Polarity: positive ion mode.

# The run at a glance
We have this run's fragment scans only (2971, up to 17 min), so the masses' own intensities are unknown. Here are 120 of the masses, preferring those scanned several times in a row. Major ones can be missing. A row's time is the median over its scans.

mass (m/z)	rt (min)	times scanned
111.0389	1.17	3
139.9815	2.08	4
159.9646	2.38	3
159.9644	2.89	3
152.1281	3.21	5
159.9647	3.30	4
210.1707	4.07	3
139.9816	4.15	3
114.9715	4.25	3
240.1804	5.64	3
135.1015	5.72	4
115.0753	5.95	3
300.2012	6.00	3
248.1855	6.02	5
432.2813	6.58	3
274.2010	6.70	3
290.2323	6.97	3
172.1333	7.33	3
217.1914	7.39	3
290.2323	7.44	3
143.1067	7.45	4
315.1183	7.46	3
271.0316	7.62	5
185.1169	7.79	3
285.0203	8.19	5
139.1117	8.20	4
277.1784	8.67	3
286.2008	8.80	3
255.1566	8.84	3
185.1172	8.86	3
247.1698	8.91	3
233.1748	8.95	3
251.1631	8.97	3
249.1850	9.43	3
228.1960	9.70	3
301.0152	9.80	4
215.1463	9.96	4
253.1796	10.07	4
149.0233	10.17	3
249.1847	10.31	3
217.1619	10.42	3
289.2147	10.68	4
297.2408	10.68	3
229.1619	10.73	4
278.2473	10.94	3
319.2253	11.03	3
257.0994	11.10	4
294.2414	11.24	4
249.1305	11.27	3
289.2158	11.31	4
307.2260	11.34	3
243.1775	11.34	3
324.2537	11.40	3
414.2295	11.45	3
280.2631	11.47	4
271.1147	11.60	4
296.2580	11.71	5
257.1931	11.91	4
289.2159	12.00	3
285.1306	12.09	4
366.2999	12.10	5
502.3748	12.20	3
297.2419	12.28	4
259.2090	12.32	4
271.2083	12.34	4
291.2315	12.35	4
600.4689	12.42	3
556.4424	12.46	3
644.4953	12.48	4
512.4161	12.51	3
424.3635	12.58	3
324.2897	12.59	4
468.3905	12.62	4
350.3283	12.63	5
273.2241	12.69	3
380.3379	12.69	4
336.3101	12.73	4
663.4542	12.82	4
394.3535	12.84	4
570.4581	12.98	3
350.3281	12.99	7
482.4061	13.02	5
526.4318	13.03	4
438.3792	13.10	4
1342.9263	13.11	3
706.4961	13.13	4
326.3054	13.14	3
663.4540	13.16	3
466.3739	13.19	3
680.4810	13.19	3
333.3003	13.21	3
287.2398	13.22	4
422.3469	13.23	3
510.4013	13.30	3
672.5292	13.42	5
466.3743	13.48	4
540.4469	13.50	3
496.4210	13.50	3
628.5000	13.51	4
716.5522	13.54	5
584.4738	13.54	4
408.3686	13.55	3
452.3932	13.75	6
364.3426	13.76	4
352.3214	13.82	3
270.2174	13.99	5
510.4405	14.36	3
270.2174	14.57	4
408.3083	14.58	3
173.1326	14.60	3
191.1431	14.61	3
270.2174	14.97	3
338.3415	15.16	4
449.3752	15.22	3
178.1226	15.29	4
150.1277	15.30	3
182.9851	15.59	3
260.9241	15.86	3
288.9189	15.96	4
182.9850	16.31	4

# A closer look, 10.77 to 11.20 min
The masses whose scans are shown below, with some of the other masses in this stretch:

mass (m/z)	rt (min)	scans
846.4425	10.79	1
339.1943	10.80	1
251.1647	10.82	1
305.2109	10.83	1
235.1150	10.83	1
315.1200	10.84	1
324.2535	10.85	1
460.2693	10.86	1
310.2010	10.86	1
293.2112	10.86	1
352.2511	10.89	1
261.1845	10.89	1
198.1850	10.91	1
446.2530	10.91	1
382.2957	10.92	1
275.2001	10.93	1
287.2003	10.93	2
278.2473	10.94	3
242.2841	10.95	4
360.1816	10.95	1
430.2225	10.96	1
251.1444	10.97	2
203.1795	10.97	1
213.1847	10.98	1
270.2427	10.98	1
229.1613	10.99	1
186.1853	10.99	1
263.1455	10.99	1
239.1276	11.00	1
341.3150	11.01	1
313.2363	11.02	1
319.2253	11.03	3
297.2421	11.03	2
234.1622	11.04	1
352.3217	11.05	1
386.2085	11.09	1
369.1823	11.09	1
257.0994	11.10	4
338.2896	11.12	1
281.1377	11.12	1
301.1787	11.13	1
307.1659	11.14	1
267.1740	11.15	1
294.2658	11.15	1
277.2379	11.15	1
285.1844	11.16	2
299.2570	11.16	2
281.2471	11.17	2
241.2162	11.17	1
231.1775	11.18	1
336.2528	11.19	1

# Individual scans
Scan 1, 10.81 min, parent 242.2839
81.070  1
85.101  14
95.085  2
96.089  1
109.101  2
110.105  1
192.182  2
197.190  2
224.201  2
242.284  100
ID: Ion formula C16H36N+; adduct and structure open. Likely class: Organonitrogen compounds.
Annotated peaks:
  85.101 C6H13+
  242.284 C16H36N+ (precursor)

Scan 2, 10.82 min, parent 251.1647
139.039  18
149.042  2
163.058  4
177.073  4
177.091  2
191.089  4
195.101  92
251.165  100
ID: Tentatively 3,5-Di-Tert-Butyl-4-Hydroxybenzoic Acid, CC(C)(C)c1cc(C(=O)O)cc(C(C)(C)C)c1O (C15H22O3, [M+H]+). Likely class: Benzene and substituted derivatives.
Annotated peaks:
  139.039 C7H7O3+
  195.101 C11H15O3+ (loss of C4H8)
  251.165 C15H23O3+ (precursor)
Candidates for C15H22O3 [M+H]+, with the chance of each:
  3,5-Di-Tert-Butyl-4-Hydroxybenzoic Acid, CC(C)(C)c1cc(C(=O)O)cc(C(C)(C)C)c1O (0.57)
  none of these (0.43)

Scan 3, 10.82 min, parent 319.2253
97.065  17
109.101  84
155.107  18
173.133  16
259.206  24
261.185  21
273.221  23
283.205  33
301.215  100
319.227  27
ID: Ion formula C20H31O3+; adduct and structure open.
Annotated peaks:
  97.065 C6H9O+
  109.101 C8H13+
  155.107 C9H15O2+
  173.133 C13H17+
  259.206 C18H27O+ (loss of C2H4O2)
  261.185 C17H25O2+ (loss of C3H6O)
  273.221 C19H29O+ (loss of CH2O2)
  283.205 C20H27O+ (loss of 2 H2O)
  301.215 C20H29O2+ (loss of H2O)
  319.227 C20H31O3+ (precursor)

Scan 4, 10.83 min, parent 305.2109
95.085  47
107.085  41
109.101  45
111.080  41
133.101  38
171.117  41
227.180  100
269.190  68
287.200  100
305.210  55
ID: Ion formula C19H29O3+; adduct and structure open.
Annotated peaks:
  95.085 C7H11+
  107.085 C8H11+
  109.101 C8H13+
  111.080 C7H11O+
  133.101 C10H13+
  171.117 C13H15+
  227.180 C17H23+ (loss of C2H6O3)
  269.190 C19H25O+ (loss of 2 H2O)
  287.200 C19H27O2+ (loss of H2O)
  305.210 C19H29O3+ (precursor)
Candidates for C19H28O3 [M+H]+, with the chance of each:
  11-Ketoandrosterone, CC12CC(=O)C3C(CCC4CC(O)CCC43C)C1CCC2=O (0.17)
  4,5-Epoxy-17beta-hydroxy-5-androstan-3-one, CC12CCC3C(CCC45OC4C(=O)CCC35C)C1CCC2O (0.04)
  CC12COC(=O)CC1CC=C1C2CCC2(C)C1CCC2(C)O (0.04)
  none of these (0.75)

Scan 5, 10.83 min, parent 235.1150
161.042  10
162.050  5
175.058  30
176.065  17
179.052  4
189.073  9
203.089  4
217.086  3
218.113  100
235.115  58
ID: Ion C14H19OS+, likely [M+H]+ of C14H18OS; structure open.
Annotated peaks:
  161.042 C10H9S+ (loss of C4H10O)
  175.058 C11H11S+ (loss of C3H8O)
  176.065 C11H12S+•
  189.073 C12H13S+ (loss of C2H6O)
  203.089 C13H15S+ (loss of CH4O)
  218.113 C14H18S+•
  235.115 C14H19OS+ (precursor)

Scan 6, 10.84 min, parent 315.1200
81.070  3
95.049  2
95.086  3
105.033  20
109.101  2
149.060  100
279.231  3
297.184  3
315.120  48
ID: Tentative formulas, best first: C13H19N2O7+, score 0.09; C16H20NaO5+, score 0.08. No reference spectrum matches.

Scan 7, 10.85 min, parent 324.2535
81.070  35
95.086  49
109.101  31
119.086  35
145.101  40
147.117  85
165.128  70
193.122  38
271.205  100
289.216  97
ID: Ion C19H34NO3+, likely [M+NH4]+ of C19H30O3; structure open.
Annotated peaks:
  81.070 C6H9+
  95.086 C7H11+
  109.101 C8H13+
  119.086 C9H11+
  145.101 C11H13+
  147.117 C11H15+
  165.128 C11H17O+
  193.122 C12H17O2+
  271.205 C19H27O+ (loss of 2 H2O + NH3)
  289.216 C19H29O2+ (loss of H2O + NH3)

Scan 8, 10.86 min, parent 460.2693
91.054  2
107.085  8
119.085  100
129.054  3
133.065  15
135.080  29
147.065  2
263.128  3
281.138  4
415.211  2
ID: Ion formula probably C26H38NO6+. This scan alone may not settle the call.
Annotated peaks:
  107.085 C8H11+
  119.085 C9H11+
  133.065 C9H9O+
  135.080 C9H11O+

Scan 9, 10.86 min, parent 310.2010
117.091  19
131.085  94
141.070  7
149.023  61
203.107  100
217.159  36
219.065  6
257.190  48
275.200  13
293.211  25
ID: Ion C17H28NO4+, likely [M+NH4]+ of C17H24O4; structure open.
Annotated peaks:
  117.091 C6H13O2+
  131.085 C10H11+
  141.070 C11H9+
  149.023 C8H5O3+
  217.159 C15H21O+ (loss of C2H7NO3)

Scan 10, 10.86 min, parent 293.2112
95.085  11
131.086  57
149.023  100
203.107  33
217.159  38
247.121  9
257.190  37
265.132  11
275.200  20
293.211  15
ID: Ion formula C18H29O3+; adduct and structure open.
Annotated peaks:
  95.085 C7H11+
  131.086 C10H11+
  217.159 C15H21O+ (loss of C3H8O2)
  257.190 C18H25O+ (loss of 2 H2O)
  275.200 C18H27O2+ (loss of H2O)
  293.211 C18H29O3+ (precursor)

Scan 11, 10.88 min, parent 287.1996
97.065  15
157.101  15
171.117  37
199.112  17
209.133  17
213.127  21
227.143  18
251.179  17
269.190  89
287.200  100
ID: Ion formula C19H27O2+; adduct and structure open.
Annotated peaks:
  97.065 C6H9O+
  157.101 C12H13+
  171.117 C13H15+
  199.112 C14H15O+ (loss of C5H12O)
  209.133 C16H17+
  213.127 C15H17O+ (loss of C4H10O)
  227.143 C16H19O+ (loss of C3H8O)
  251.179 C19H23+ (loss of 2 H2O)
  269.190 C19H25O+ (loss of H2O)
  287.200 C19H27O2+ (precursor)

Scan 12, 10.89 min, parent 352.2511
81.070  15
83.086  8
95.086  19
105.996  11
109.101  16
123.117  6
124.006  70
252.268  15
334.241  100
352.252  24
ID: Ion C17H38NO4S+, likely [M+H]+ of C17H37NO4S; structure open. Likely class: Organic sulfonic acids and derivatives.
Annotated peaks:
  81.070 C6H9+
  83.086 C6H11+
  95.086 C7H11+
  105.996 C2H4NO2S+
  109.101 C8H13+
  123.117 C9H15+
  124.006 C2H6NO3S+
  252.268 C17H34N+
  334.241 C17H36NO3S+ (loss of H2O)
  352.252 C17H38NO4S+ (precursor)

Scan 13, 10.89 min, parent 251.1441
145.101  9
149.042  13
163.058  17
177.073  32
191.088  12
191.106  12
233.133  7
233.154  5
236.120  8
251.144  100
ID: Ion formula C13H24NaOS+; adduct and structure open. Another ion of the same compound would help confirm this.

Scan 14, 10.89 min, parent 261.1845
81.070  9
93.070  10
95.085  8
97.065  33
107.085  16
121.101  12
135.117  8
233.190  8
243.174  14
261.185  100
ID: Ion formula C17H25O2+; adduct and structure open.
Annotated peaks:
  81.070 C6H9+
  93.070 C7H9+
  95.085 C7H11+
  97.065 C6H9O+
  107.085 C8H11+
  121.101 C9H13+
  135.117 C10H15+
  233.190 C16H25O+ (loss of CO)
  243.174 C17H23O+ (loss of H2O)
  261.185 C17H25O2+ (precursor)

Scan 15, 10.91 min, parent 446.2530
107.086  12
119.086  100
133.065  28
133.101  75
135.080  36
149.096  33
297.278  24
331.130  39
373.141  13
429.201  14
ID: Ion C25H36NO6+, likely [M+NH4]+ of C25H32O6; structure open.
Annotated peaks:
  107.086 C8H11+
  119.086 C9H11+
  133.065 C9H9O+
  133.101 C10H13+
  135.080 C9H11O+
  149.096 C10H13O+
Candidates for C25H32O6 [M+NH4]+, with the chance of each:
  Cc1ccc(C2OC3COC(c4ccc(C(C)C)cc4)OC3C(C(O)CO)O2)cc1C (0.12)
  Cc1ccc(C2OCC3OC(c4ccc(C(C)C)cc4)OC(C(O)CO)C3O2)cc1C (0.04)
  none of these (0.84)

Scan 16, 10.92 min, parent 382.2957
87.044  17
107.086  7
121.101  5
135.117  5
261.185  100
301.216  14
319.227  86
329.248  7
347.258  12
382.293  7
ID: Ion C22H40NO4+, likely [M+NH4]+ of C22H36O4; structure open.
Annotated peaks:
  87.044 C4H7O2+
  107.086 C8H11+
  121.101 C9H13+
  135.117 C10H15+
  301.216 C20H29O2+
  319.227 C20H31O3+
  329.248 C22H33O2+ (loss of 2 H2O + NH3)
  347.258 C22H35O3+ (loss of H2O + NH3)
  382.293 C22H40NO4+ (precursor)

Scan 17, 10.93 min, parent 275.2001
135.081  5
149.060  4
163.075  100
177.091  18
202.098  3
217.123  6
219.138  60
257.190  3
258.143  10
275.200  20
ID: Ion formula C18H27O2+; adduct and structure open.
Annotated peaks:
  135.081 C9H11O+
  149.060 C9H9O2+
  163.075 C10H11O2+
  177.091 C11H13O2+ (loss of C7H14)
  217.123 C14H17O2+ (loss of C4H10)
  219.138 C14H19O2+ (loss of C4H8)
  275.200 C18H27O2+ (precursor)

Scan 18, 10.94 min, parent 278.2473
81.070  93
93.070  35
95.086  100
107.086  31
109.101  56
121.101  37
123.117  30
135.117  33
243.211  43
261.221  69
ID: Ion formula C18H32NO+; adduct and structure open.
Annotated peaks:
  81.070 C6H9+
  93.070 C7H9+
  95.086 C7H11+
  107.086 C8H11+
  109.101 C8H13+
  121.101 C9H13+
  123.117 C9H15+
  135.117 C10H15+
  243.211 C18H27+ (loss of H2O + NH3)
  261.221 C18H29O+ (loss of NH3)

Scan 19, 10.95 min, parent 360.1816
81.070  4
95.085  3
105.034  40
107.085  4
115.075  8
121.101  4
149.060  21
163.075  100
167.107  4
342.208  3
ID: [M+NH4]+ of C20H22O5; probably Di(propylene glycol) dibenzoate, CC(COCC(C)OC(=O)c1ccccc1)OC(=O)c1ccccc1 or a near isomer. Likely class: Benzene and substituted derivatives.
Annotated peaks:
  105.034 C7H5O+
  115.075 C6H11O2+
  149.060 C9H9O2+
  163.075 C10H11O2+
Candidates for C20H22O5 [M+NH4]+, with the chance of each:
  Di(propylene glycol) dibenzoate, CC(COCC(C)OC(=O)c1ccccc1)OC(=O)c1ccccc1 (0.29)
  2-(2-benzoyloxypropoxy)propyl benzoate, CC(COC(=O)c1ccccc1)OCC(C)OC(=O)c1ccccc1 (0.14)
  2-(1-benzoyloxypropan-2-yloxy)propyl benzoate, CC(COC(=O)c1ccccc1)OC(C)COC(=O)c1ccccc1 (0.06)
  3-(3-benzoyloxypropoxy)propyl benzoate, O=C(OCCCOCCCOC(=O)c1ccccc1)c1ccccc1 (0.04)
  none of these (0.47)

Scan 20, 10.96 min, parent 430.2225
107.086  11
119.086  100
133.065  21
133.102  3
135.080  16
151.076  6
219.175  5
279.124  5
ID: Ion C24H32NO6+, likely [M+NH4]+ of C24H28O6; structure open.
Annotated peaks:
  107.086 C8H11+
  119.086 C9H11+
  133.065 C9H9O+
  135.080 C9H11O+
  151.076 C9H11O2+
  219.175 C15H23O+
  279.124 C15H19O5+

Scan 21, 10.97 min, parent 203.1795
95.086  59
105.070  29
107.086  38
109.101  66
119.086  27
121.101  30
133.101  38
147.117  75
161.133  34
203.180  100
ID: Ion formula C15H23+; adduct and structure open.
Annotated peaks:
  95.086 C7H11+
  105.070 C8H9+ (loss of C7H14)
  107.086 C8H11+ (loss of C7H12)
  109.101 C8H13+ (loss of C7H10)
  119.086 C9H11+ (loss of C6H12)
  121.101 C9H13+ (loss of C6H10)
  133.101 C10H13+ (loss of C5H10)
  147.117 C11H15+ (loss of C4H8)
  161.133 C12H17+ (loss of C3H6)
  203.180 C15H23+ (precursor)

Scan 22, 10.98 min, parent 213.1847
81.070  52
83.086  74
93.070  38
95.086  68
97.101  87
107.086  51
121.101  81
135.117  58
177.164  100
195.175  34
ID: [M+H]+, C13H24O2, CCCCCCCCC1CCCC(=O)O1, delta-Tridecalactone [level 2] Stereochemistry is not determined. Compound class: Organoheterocyclic compounds > Lactones.
Annotated peaks:
  81.070 C6H9+
  83.086 C6H11+
  93.070 C7H9+
  95.086 C7H11+
  97.101 C7H13+
  107.086 C8H11+
  135.117 C10H15+
  177.164 C13H21+ (loss of 2 H2O)
  195.175 C13H23O+ (loss of H2O)

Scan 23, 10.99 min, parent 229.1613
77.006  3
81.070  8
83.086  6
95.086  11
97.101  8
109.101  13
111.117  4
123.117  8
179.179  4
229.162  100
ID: Ion C13H25OS+, likely [M+H]+ of C13H24OS; structure open.
Annotated peaks:
  77.006 C2H5OS+
  81.070 C6H9+
  83.086 C6H11+
  95.086 C7H11+
  97.101 C7H13+
  109.101 C8H13+
  111.117 C8H15+
  123.117 C9H15+
  179.179 C13H23+ (loss of H2OS)
  229.162 C13H25OS+ (precursor)

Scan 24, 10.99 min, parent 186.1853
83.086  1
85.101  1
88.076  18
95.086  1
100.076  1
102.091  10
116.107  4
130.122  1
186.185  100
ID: Ion C11H24NO+, likely [M+H]+ of C11H23NO; structure open.
Annotated peaks:
  83.086 C6H11+
  85.101 C6H13+
  88.076 C4H10NO+ (loss of C7H14)
  100.076 C5H10NO+ (loss of C6H14)
  102.091 C5H12NO+ (loss of C6H12)
  116.107 C6H14NO+ (loss of C5H10)
  130.122 C7H16NO+ (loss of C4H8)
  186.185 C11H24NO+ (precursor)
Candidates for C11H23NO [M+H]+, with the chance of each:
  undecanamide, CCCCCCCCCCC(N)=O (0.49)
  none of these (0.51)

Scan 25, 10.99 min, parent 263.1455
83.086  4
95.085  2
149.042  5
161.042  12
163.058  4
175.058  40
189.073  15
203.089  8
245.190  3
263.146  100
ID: Ion C16H23OS+, likely [M+H]+ of C16H22OS; structure open.
Annotated peaks:
  83.086 C6H11+
  95.085 C7H11+
  149.042 C9H9S+
  161.042 C10H9S+
  163.058 C10H11S+
  175.058 C11H11S+ (loss of C5H12O)
  189.073 C12H13S+ (loss of C4H10O)
  203.089 C13H15S+ (loss of C3H8O)
  263.146 C16H23OS+ (precursor)
Candidates for C16H22OS [M+H]+, with the chance of each:
  CC1(C)CCCC2(C)c3ccccc3S(=O)CC12 (in silico) (0.11)
  none of these (0.89)

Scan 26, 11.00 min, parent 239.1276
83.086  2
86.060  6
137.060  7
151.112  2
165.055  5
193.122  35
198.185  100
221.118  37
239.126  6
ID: Ion C13H19O4+, likely [M+H]+ of C13H18O4; structure open. Much of the strong signal is not assigned to this ion.

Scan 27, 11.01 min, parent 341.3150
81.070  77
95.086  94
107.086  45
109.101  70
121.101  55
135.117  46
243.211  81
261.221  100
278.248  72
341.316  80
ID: Fragments with one fitting formula: 135.117 C10H15+, 121.101 C9H13+, 109.101 C8H13+, 107.086 C8H11+, 95.086 C7H11+, 81.070 C6H9+. Tentative formulas, best first: C20H41N2O2+, score 0.22. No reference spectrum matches.

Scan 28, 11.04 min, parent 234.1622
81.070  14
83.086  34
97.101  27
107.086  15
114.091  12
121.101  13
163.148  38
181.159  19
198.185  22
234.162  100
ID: Ion formula probably C12H25ClNO+.
Annotated peaks:
  81.070 C6H9+
  83.086 C6H11+
  97.101 C7H13+
  107.086 C8H11+
  114.091 C6H12NO+
  121.101 C9H13+
  198.185 C12H24NO+ (loss of HCl)
  234.162 C12H25ClNO+ (precursor)

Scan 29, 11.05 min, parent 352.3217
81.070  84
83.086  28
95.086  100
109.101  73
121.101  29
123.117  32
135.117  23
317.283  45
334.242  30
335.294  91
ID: Ion C22H42NO2+, likely [M+NH4]+ of C22H38O2; structure open.
Annotated peaks:
  81.070 C6H9+
  83.086 C6H11+
  95.086 C7H11+
  109.101 C8H13+
  121.101 C9H13+
  123.117 C9H15+
  135.117 C10H15+
  317.283 C22H37O+ (loss of H2O + NH3)
  335.294 C22H39O2+ (loss of NH3)

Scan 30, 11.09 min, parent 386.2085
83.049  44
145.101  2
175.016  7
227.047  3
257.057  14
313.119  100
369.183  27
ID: Ion formula probably C19H33NO5P+.
Annotated peaks:
  83.049 C5H7O+
  175.016 C6H8O4P+
  257.057 C11H14O5P+
  313.119 C15H22O5P+ (loss of C4H11N)
  369.183 C19H30O5P+ (loss of NH3)

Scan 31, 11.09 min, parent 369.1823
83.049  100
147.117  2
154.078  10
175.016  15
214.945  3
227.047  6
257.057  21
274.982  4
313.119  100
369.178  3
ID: Ion formula probably C21H25N2O4+.
Annotated peaks:
  83.049 C5H7O+
  154.078 C12H10+•
  257.057 C13H9N2O4+
  313.119 C17H17N2O4+ (loss of C4H8)
  369.178 C21H25N2O4+ (precursor)

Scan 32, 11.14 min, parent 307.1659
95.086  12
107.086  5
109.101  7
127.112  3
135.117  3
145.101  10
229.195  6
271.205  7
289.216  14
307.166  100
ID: Fragments with one fitting formula: 145.101 C11H13+, 135.117 C10H15+, 109.101 C8H13+, 107.086 C8H11+, 95.086 C7H11+. No confident formula. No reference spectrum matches.

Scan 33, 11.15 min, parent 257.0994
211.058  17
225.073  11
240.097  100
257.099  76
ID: Ion C16H17OS+, likely [M+H]+ of C16H16OS; structure open.
Annotated peaks:
  211.058 C14H11S+ (loss of C2H6O)
  225.073 C15H13S+ (loss of CH4O)
  240.097 C16H16S+•
  257.099 C16H17OS+ (precursor)
Candidates for C16H16OS [M+H]+, with the chance of each:
  3-ethyl-8-methyl-6H-benzo[c]thiochromene 5-oxide, CCc1ccc2c(c1)S(=O)Cc1cc(C)ccc1-2 (0.04)
  2,9,9-trimethylthioxanthene 10-oxide, Cc1ccc2c(c1)C(C)(C)c1ccccc1S2=O (0.03)
  CCc1ccc2c(c1)S(=O)c1cc(CC)ccc1-2 (in silico) (0.03)
  none of these (0.90)

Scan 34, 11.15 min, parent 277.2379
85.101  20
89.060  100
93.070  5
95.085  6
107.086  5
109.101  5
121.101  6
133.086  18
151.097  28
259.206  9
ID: Tentatively 2-[2-(2-nonoxyethoxy)ethoxy]ethanol, CCCCCCCCCOCCOCCOCCO (C15H32O4, [M+H]+).
Annotated peaks:
  85.101 C6H13+
  93.070 C7H9+
  95.085 C7H11+
  107.086 C8H11+
  109.101 C8H13+
  121.101 C9H13+
  151.097 C6H15O4+
Candidates for C15H32O4 [M+H]+, with the chance of each:
  2-[2-(2-nonoxyethoxy)ethoxy]ethanol, CCCCCCCCCOCCOCCOCCO (0.64)
  none of these (0.36)

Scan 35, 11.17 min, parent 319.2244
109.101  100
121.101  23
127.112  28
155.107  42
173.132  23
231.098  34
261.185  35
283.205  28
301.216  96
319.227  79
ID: Fragments with one fitting formula: 121.101 C9H13+, 109.101 C8H13+. No confident formula. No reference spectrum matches.

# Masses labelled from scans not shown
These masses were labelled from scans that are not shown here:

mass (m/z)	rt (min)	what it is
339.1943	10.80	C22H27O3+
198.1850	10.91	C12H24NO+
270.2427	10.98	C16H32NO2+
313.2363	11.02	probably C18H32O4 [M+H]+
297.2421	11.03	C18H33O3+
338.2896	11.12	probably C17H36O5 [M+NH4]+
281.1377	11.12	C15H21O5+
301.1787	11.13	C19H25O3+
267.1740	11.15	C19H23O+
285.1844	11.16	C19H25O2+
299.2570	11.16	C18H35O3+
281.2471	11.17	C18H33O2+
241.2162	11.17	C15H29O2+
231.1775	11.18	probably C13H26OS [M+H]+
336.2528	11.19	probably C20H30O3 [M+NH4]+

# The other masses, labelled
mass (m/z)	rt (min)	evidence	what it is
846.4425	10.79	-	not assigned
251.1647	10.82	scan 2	tentatively 3,5-Di-Tert-Butyl-4-Hydroxybenzoic Acid, C15H22O3 [M+H]+, usually a lab contaminant
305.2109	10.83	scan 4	C19H29O3+
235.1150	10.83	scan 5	probably C14H18OS [M+H]+
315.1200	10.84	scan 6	not assigned
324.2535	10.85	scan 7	probably C19H30O3 [M+NH4]+
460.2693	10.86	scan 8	tentatively C26H38NO6+
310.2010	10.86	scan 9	probably C17H24O4 [M+NH4]+
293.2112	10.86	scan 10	C18H29O3+
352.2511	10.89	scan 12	probably C17H37NO4S [M+H]+
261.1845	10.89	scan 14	C17H25O2+
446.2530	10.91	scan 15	probably C25H32O6 [M+NH4]+
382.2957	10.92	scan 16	probably C22H36O4 [M+NH4]+
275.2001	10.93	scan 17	C18H27O2+
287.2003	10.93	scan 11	C19H27O2+
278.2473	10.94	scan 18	C18H32NO+
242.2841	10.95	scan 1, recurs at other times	C16H36N+ (perhaps background, or a peak's tail)
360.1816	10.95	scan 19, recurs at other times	likely Di(propylene glycol) dibenzoate or an isomer, C20H22O5 [M+NH4]+, usually a lab contaminant (perhaps background, or a peak's tail)
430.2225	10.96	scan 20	probably C24H28O6 [M+NH4]+
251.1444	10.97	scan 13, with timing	probably [M+Na]+ of the molecule that gives 229.1613 (C13H24OS)
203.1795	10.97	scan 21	C15H23+
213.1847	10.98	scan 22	putatively delta-Tridecalactone, C13H24O2 [M+H]+
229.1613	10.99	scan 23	probably C13H24OS [M+H]+
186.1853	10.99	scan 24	probably C11H23NO [M+H]+
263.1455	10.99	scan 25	probably C16H22OS [M+H]+
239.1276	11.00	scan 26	probably C13H18O4 [M+H]+ (the spectrum may be mixed)
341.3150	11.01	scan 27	not assigned
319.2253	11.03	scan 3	C20H31O3+
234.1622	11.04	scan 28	tentatively C12H25ClNO+
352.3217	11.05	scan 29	probably C22H38O2 [M+NH4]+
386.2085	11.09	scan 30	tentatively C19H33NO5P+
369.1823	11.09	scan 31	tentatively C21H25N2O4+
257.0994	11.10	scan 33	probably C16H16OS [M+H]+
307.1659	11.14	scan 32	not assigned
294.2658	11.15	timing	probably [M+NH4]+ of the molecule that gives 277.2379 (tentatively 2-[2-(2-nonoxyethoxy)ethoxy]ethanol), usually a lab contaminant
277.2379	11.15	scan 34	tentatively 2-[2-(2-nonoxyethoxy)ethoxy]ethanol, C15H32O4 [M+H]+, usually a lab contaminant

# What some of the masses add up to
- At 10.99 min, 2 masses probably come from one molecule, C13H24OS: 229.1613 [M+H]+ and 251.1444 [M+Na]+.
- At 11.15 min, 2 masses probably come from one molecule, tentatively 2-[2-(2-nonoxyethoxy)ethoxy]ethanol (C15H32O4), usually a lab contaminant: 277.2379 [M+H]+ and 294.2658 [M+NH4]+.